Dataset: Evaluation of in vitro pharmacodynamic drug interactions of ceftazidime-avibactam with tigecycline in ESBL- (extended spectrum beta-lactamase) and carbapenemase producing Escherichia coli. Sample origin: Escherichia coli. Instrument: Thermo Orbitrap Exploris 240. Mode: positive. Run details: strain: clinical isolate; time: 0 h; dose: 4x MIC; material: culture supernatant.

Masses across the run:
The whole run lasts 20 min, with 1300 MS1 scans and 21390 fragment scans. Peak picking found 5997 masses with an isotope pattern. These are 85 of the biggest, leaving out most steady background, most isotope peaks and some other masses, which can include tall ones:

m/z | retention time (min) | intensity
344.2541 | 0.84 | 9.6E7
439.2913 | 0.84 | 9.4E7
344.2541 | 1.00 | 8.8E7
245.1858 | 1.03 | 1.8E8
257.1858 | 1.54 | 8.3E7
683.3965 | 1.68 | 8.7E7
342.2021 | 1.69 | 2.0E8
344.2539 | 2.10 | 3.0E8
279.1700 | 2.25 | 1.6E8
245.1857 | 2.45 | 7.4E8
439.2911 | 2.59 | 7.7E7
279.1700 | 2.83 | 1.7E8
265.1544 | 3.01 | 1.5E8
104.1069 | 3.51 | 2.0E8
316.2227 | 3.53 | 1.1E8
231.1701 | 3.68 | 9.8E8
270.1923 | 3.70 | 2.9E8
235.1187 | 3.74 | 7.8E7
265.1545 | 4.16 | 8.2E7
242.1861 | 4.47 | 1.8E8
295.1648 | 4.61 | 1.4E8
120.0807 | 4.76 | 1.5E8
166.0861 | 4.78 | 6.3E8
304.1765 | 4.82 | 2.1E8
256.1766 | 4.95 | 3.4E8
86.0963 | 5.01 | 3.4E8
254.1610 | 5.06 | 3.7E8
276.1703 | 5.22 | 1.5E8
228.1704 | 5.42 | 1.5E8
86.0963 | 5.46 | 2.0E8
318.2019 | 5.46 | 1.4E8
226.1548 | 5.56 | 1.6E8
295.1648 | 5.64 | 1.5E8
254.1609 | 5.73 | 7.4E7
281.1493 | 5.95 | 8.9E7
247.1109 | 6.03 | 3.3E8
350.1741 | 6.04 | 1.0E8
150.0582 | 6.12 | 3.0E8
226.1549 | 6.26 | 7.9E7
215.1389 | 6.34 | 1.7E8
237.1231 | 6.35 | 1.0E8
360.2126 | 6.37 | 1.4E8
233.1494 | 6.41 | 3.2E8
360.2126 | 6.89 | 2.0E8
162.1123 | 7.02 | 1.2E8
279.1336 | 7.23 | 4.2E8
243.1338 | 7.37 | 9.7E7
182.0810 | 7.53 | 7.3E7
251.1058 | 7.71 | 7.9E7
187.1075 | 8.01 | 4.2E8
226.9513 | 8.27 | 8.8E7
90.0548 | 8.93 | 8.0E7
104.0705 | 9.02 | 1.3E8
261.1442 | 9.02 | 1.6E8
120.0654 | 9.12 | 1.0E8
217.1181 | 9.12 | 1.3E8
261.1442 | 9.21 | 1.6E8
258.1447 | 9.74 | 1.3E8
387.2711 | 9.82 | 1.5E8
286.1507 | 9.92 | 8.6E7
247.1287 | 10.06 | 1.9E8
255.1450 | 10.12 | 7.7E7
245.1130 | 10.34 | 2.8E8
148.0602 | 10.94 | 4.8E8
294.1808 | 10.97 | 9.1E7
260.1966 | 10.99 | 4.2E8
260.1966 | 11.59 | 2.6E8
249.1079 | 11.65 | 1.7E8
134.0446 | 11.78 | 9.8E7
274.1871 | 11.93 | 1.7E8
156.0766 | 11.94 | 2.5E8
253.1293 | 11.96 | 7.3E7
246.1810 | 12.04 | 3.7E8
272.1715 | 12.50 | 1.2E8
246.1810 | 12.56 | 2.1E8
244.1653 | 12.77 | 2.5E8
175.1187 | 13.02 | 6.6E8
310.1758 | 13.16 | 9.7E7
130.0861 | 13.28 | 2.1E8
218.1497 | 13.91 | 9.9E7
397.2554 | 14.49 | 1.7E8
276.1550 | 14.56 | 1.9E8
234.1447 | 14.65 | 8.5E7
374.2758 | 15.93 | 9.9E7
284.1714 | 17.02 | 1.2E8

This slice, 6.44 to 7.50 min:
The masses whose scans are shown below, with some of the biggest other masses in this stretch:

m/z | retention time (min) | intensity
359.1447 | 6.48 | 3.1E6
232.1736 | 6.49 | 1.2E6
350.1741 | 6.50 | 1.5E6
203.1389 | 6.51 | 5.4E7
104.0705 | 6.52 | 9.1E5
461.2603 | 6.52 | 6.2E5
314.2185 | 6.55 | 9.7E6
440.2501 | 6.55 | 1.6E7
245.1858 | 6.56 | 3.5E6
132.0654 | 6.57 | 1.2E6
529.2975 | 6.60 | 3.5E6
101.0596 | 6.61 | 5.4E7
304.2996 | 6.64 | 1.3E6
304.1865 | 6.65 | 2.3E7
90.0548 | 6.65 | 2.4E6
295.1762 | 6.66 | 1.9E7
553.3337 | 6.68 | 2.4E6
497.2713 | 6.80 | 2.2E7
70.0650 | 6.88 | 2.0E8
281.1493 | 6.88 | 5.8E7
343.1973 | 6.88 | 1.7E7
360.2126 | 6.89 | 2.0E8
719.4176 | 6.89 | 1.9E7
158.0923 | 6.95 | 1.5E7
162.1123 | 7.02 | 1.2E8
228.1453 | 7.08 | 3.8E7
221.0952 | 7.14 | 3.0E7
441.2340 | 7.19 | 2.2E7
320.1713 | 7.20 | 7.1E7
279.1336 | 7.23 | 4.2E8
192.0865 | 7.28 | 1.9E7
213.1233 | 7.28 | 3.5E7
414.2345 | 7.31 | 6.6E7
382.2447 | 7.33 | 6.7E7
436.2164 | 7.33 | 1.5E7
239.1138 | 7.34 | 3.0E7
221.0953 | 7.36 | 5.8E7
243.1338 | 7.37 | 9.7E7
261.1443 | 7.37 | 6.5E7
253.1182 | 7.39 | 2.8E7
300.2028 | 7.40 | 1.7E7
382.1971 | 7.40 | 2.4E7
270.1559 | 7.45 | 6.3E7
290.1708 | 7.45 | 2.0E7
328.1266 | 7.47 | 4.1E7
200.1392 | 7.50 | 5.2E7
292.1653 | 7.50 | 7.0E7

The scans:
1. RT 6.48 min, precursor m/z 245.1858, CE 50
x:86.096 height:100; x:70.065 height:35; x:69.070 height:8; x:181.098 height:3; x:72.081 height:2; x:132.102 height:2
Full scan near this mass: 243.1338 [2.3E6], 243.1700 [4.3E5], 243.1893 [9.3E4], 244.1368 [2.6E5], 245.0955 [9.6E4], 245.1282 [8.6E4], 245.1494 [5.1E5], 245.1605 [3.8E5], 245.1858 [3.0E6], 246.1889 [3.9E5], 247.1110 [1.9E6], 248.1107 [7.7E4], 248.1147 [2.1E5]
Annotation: [M+H]+ of C12H24N2O3; a weak lead is H-Leu-Ile-OH, CCC(C)C(NC(=O)C(N)CC(C)C)C(=O)O or something close to it.

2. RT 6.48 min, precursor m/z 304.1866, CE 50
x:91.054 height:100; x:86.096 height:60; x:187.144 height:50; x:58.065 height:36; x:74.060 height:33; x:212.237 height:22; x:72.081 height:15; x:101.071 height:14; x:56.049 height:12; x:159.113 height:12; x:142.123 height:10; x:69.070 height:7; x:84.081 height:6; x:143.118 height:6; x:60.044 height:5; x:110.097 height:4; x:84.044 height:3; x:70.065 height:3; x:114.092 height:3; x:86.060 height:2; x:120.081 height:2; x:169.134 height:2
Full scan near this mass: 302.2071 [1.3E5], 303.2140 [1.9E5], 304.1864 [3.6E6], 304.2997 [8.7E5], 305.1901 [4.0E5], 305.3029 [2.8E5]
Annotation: [M+H]+ of C13H25N3O5; a weak lead is Thr-Ile-Ala, CCC(C)C(NC(=O)C(N)C(C)O)C(=O)NC(C)C(=O)O or something close to it.

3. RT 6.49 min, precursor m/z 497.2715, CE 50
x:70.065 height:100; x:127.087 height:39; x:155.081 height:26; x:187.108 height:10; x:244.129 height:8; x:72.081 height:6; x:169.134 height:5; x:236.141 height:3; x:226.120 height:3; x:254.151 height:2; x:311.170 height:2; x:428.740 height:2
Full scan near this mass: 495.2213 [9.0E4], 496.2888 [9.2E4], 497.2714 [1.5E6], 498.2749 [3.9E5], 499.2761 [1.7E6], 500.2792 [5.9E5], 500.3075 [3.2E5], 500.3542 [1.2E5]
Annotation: [M+H]+ of C22H36N6O7; a weak lead is CC(NC(=O)C1CCCN1C(=O)CNC(=O)C(NC(=O)C1CCCN1C(=O)CN)C(C)C)C(=O)O or something close to it. Likely class: Polypeptides.

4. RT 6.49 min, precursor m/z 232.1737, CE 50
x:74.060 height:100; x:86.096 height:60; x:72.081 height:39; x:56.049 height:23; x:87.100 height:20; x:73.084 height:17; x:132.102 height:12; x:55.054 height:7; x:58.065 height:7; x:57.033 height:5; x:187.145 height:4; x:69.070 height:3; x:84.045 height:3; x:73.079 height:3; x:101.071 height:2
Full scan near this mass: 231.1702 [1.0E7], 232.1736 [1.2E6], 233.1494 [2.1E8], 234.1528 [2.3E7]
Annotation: [M+H]+ of C11H22N2O3; a weak lead is ValylIsoleucine, CCC(C)C(NC(=O)C(N)C(C)C)C(=O)O or something close to it. What was isolated is the M+1 isotope of that ion.

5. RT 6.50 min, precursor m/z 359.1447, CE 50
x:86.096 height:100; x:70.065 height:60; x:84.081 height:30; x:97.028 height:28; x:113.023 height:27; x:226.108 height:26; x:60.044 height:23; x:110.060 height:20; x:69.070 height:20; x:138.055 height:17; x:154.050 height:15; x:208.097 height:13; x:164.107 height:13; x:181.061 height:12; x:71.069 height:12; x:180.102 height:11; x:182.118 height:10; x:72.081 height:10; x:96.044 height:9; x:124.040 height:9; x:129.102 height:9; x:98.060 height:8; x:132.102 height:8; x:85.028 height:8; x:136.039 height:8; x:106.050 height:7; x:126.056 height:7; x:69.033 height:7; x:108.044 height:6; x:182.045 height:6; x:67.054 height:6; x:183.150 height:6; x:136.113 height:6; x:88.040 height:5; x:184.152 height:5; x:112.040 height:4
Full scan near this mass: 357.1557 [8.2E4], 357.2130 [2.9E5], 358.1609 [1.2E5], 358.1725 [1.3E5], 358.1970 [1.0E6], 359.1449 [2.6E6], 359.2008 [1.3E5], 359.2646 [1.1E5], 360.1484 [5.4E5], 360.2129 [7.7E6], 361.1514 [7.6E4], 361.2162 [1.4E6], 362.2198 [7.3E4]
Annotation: Tentative composition C15H23N2O8+.

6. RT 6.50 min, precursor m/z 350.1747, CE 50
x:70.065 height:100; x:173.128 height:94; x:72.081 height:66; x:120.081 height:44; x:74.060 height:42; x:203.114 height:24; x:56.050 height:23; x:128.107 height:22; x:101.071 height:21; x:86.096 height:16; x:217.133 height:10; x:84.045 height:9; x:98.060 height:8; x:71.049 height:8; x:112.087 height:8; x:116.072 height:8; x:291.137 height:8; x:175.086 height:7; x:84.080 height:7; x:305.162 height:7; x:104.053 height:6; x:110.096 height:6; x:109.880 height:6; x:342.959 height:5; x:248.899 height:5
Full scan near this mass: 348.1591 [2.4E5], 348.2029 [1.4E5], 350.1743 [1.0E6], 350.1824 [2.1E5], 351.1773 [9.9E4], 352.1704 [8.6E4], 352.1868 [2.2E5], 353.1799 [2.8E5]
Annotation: [M+H]+ of C14H27N3O5S; a weak lead is Thr-Val-Met, CSCCC(NC(=O)C(NC(=O)C(N)C(C)O)C(C)C)C(=O)O or something close to it. Likely class: Carboxylic acids and derivatives.

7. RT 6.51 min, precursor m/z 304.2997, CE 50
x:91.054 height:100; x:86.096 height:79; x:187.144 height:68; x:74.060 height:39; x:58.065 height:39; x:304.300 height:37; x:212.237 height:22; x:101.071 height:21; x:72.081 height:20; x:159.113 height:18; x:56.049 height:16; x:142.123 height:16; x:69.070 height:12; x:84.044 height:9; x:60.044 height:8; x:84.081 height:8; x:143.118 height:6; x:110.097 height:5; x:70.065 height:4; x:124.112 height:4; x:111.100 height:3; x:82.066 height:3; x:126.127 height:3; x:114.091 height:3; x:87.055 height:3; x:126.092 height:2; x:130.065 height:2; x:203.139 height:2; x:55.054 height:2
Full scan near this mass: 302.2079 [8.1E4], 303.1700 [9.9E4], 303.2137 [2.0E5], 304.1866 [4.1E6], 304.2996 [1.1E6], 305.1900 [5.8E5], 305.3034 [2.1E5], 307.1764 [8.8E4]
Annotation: [M]+ of C21H38N; probably Benzododecinium, CCCCCCCCCCCC[N+](C)(C)Cc1ccccc1 or a near isomer. The spectrum may be mixed.

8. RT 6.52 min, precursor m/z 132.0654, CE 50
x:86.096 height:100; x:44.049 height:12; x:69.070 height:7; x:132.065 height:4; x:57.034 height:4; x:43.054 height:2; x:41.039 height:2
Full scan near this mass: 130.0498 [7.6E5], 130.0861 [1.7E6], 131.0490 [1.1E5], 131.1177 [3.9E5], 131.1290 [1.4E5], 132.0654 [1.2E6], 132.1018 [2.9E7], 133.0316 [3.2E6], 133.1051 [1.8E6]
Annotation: Composition C5H10NO3+; not identified further. Some main peaks are unassigned, so the spectrum may be mixed. The spectrum may be mixed.

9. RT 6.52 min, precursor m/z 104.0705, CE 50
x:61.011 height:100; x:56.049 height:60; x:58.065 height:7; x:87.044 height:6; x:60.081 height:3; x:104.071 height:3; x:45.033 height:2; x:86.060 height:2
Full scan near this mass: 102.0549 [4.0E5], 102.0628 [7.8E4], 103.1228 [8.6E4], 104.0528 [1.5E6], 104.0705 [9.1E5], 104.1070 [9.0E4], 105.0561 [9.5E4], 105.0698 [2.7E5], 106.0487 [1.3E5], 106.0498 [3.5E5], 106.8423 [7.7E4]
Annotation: C4H10NO2+; most likely C4H9NO2 as [M+H]+. No structure assigned. Some main peaks are unassigned, so the spectrum may be mixed. The spectrum may be mixed.

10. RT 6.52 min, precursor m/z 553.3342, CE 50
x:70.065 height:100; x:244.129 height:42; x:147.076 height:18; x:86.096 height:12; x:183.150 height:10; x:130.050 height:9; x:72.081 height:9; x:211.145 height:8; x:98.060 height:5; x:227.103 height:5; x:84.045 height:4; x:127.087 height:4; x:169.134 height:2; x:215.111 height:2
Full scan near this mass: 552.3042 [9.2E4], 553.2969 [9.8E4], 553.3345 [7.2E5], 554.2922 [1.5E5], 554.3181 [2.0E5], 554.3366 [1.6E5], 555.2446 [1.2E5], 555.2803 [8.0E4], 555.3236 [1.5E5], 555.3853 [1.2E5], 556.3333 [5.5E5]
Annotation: [M+H]+ of C26H44N6O7; a weak lead is CC(C)CC(N)C(=O)N1CCCC1C(=O)NC(C(=O)N1CCCC1C(=O)NC(CCC(N)=O)C(=O)O)C(C)C or something close to it.

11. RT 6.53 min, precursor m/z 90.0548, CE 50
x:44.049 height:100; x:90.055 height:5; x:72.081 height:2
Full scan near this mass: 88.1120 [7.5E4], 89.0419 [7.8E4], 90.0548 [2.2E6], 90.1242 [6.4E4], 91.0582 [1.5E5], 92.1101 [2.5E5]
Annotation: C3H8NO2+; most likely C3H7NO2 as [M+H]+. No structure assigned.
Candidates for C3H7NO2 [M+H]+, with the chance of each:
  Alanine, CC(N)C(=O)O 0.34
  Sarcosine, CNCC(=O)O 0.04
  beta-Alanine, NCCC(=O)O 0.03
  not listed 0.59

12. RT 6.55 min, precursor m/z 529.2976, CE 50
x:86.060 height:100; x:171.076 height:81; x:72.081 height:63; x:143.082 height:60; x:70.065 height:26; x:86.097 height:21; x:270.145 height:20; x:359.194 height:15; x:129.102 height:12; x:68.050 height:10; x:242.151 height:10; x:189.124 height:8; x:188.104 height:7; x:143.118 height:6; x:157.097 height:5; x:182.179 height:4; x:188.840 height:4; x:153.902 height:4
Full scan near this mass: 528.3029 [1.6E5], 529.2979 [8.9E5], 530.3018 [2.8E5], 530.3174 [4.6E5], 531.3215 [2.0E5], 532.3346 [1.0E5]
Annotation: C23H41N6O8+; most likely C23H40N6O8 as [M+H]+. No structure assigned.

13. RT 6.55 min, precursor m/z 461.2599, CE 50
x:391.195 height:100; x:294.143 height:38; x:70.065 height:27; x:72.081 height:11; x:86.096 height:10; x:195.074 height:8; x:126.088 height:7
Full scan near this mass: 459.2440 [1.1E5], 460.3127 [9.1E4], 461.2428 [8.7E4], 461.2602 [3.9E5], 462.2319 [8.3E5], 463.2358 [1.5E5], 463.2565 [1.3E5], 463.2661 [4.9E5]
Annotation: Tentative composition C20H37N4O8+. This spectrum alone may not be enough to confirm it.

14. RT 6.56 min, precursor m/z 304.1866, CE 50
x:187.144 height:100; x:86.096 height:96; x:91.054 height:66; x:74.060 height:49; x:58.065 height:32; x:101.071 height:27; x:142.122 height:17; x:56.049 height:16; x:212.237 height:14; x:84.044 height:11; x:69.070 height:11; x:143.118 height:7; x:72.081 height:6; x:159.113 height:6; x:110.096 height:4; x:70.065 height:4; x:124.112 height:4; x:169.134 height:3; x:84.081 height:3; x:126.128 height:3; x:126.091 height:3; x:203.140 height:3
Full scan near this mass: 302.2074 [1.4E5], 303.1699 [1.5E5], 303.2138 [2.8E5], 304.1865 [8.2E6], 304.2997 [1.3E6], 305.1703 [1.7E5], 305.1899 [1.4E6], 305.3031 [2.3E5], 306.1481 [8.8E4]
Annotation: [M+H]+ of C13H25N3O5; a weak lead is Thr-Ile-Ala, CCC(C)C(NC(=O)C(N)C(C)O)C(=O)NC(C)C(=O)O or something close to it.

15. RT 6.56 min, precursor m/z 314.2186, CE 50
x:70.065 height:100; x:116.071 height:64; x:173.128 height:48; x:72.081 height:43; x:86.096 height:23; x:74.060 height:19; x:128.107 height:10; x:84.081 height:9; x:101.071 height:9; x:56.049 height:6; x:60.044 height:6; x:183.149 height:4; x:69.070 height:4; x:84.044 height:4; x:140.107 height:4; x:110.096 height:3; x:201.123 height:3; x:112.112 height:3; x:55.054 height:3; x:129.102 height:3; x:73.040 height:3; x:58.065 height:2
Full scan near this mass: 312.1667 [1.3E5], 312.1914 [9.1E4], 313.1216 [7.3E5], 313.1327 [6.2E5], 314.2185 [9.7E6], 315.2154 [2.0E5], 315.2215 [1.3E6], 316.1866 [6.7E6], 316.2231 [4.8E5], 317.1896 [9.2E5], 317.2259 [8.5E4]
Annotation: C14H28N5O3+; most likely C14H27N5O3 as [M+H]+. No structure assigned. A better scan would help confirm this.

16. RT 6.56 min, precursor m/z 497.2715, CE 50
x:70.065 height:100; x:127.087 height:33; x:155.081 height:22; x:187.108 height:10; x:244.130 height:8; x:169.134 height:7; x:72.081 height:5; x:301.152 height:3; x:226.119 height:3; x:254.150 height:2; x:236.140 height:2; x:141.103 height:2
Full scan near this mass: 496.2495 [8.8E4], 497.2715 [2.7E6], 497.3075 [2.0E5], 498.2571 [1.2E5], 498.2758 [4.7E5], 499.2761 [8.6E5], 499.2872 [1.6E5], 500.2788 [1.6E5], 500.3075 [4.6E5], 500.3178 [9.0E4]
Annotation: [M+H]+ of C22H36N6O7; a weak lead is CC(NC(=O)C1CCCN1C(=O)CNC(=O)C(NC(=O)C1CCCN1C(=O)CN)C(C)C)C(=O)O or something close to it.

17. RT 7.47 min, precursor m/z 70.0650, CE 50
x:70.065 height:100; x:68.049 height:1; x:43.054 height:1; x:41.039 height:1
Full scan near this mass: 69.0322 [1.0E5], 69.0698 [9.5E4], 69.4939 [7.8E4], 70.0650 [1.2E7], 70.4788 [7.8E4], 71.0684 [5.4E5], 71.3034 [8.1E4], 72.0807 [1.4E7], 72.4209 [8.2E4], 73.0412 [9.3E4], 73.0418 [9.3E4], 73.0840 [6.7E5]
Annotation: Composition C4H8N+; not identified further. Possibly formed in the source.

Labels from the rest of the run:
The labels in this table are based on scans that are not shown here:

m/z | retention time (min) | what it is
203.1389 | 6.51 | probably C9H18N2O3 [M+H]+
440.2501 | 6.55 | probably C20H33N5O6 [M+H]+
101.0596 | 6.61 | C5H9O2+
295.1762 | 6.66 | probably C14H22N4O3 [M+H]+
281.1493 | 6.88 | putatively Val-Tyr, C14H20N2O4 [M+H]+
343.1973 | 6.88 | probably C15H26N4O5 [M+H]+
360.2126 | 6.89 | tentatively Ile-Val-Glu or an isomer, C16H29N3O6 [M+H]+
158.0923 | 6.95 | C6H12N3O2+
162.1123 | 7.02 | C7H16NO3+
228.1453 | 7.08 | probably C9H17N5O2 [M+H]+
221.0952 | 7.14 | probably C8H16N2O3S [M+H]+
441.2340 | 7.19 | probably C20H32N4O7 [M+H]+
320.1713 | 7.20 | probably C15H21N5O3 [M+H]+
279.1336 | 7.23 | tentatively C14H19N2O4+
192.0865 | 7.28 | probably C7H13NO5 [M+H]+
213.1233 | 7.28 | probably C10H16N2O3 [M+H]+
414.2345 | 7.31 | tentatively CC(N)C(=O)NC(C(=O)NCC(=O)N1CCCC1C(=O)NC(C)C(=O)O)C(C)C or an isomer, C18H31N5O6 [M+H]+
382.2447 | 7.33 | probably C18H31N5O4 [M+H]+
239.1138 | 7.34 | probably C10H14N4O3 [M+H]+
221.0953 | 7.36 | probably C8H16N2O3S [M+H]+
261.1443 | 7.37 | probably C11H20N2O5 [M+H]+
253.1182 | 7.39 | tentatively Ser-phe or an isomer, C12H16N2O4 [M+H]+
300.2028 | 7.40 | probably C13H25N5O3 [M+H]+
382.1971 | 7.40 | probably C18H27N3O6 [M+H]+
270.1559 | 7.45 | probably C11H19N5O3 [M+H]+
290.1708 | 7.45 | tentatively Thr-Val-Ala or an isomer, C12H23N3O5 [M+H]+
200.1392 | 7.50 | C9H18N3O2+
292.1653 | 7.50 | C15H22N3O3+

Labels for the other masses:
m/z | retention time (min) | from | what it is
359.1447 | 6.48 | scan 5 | tentatively C15H23N2O8+
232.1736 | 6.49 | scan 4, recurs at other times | perhaps an isotope peak of C11H23N2O3+ (perhaps background, or a peak's tail)
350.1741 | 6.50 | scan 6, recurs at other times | tentatively Thr-Val-Met or an isomer, C14H27N3O5S [M+H]+ (perhaps background, or a peak's tail)
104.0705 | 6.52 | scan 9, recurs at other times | probably C4H9NO2 [M+H]+ (the spectrum may be mixed) (perhaps background, or a peak's tail)
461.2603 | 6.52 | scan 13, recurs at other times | tentatively C20H37N4O8+ (perhaps background, or a peak's tail)
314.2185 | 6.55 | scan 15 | probably C14H27N5O3 [M+H]+
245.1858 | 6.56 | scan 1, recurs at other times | tentatively H-Leu-Ile-OH or an isomer, C12H24N2O3 [M+H]+ (perhaps background, or a peak's tail)
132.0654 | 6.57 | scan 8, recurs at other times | probably C5H10NO3+ (the spectrum may be mixed) (perhaps background, or a peak's tail)
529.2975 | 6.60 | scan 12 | probably C23H40N6O8 [M+H]+
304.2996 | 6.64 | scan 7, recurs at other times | likely Benzododecinium or an isomer, C21H38N [M]+ (the spectrum may be mixed), usually a lab contaminant (perhaps background, or a peak's tail)
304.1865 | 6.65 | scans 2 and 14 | tentatively Thr-Ile-Ala or an isomer, C13H25N3O5 [M+H]+
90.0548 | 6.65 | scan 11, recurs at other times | probably C3H7NO2 [M+H]+ (perhaps background, or a peak's tail)
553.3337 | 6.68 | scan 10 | tentatively CC(C)CC(N)C(=O)N1CCCC1C(=O)NC(C(=O)N1CCCC1C(=O)NC(CCC(N)=O)C(=O)O)C(C)C or an isomer, C26H44N6O7 [M+H]+
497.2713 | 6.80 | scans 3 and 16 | tentatively CC(NC(=O)C1CCCN1C(=O)CNC(=O)C(NC(=O)C1CCCN1C(=O)CN)C(C)C)C(=O)O or an isomer, C22H36N6O7 [M+H]+
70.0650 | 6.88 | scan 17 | C4H8N+
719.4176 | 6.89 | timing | probably [2M+H]+ of the molecule that gives 360.2126 (tentatively Ile-Val-Glu or an isomer)
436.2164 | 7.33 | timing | probably [M+Na]+ of the molecule that gives 414.2345 (C18H31N5O6)
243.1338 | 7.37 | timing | probably [M+H-H2O]+ of the molecule that gives 261.1443 (C11H20N2O5)
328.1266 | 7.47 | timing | probably [M+K]+ of the molecule that gives 290.1708 (tentatively Thr-Val-Ala or an isomer)

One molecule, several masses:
- At 6.89 min, 2 masses probably come from one molecule, tentatively Ile-Val-Glu or an isomer (C16H29N3O6): 360.2126 [M+H]+ and 719.4176 [2M+H]+.
- At 7.31 min, 2 masses probably come from one molecule, tentatively CC(N)C(=O)NC(C(=O)NCC(=O)N1CCCC1C(=O)NC(C)C(=O)O)C(C)C or an isomer (C18H31N5O6): 414.2345 [M+H]+ and 436.2164 [M+Na]+.
- At 7.37 min, 2 masses probably come from one molecule, C11H20N2O5: 261.1443 [M+H]+ and 243.1338 [M+H-H2O]+.
- At 7.45 min, 2 masses probably come from one molecule, tentatively Thr-Val-Ala or an isomer (C12H23N3O5): 290.1708 [M+H]+ and 328.1266 [M+K]+.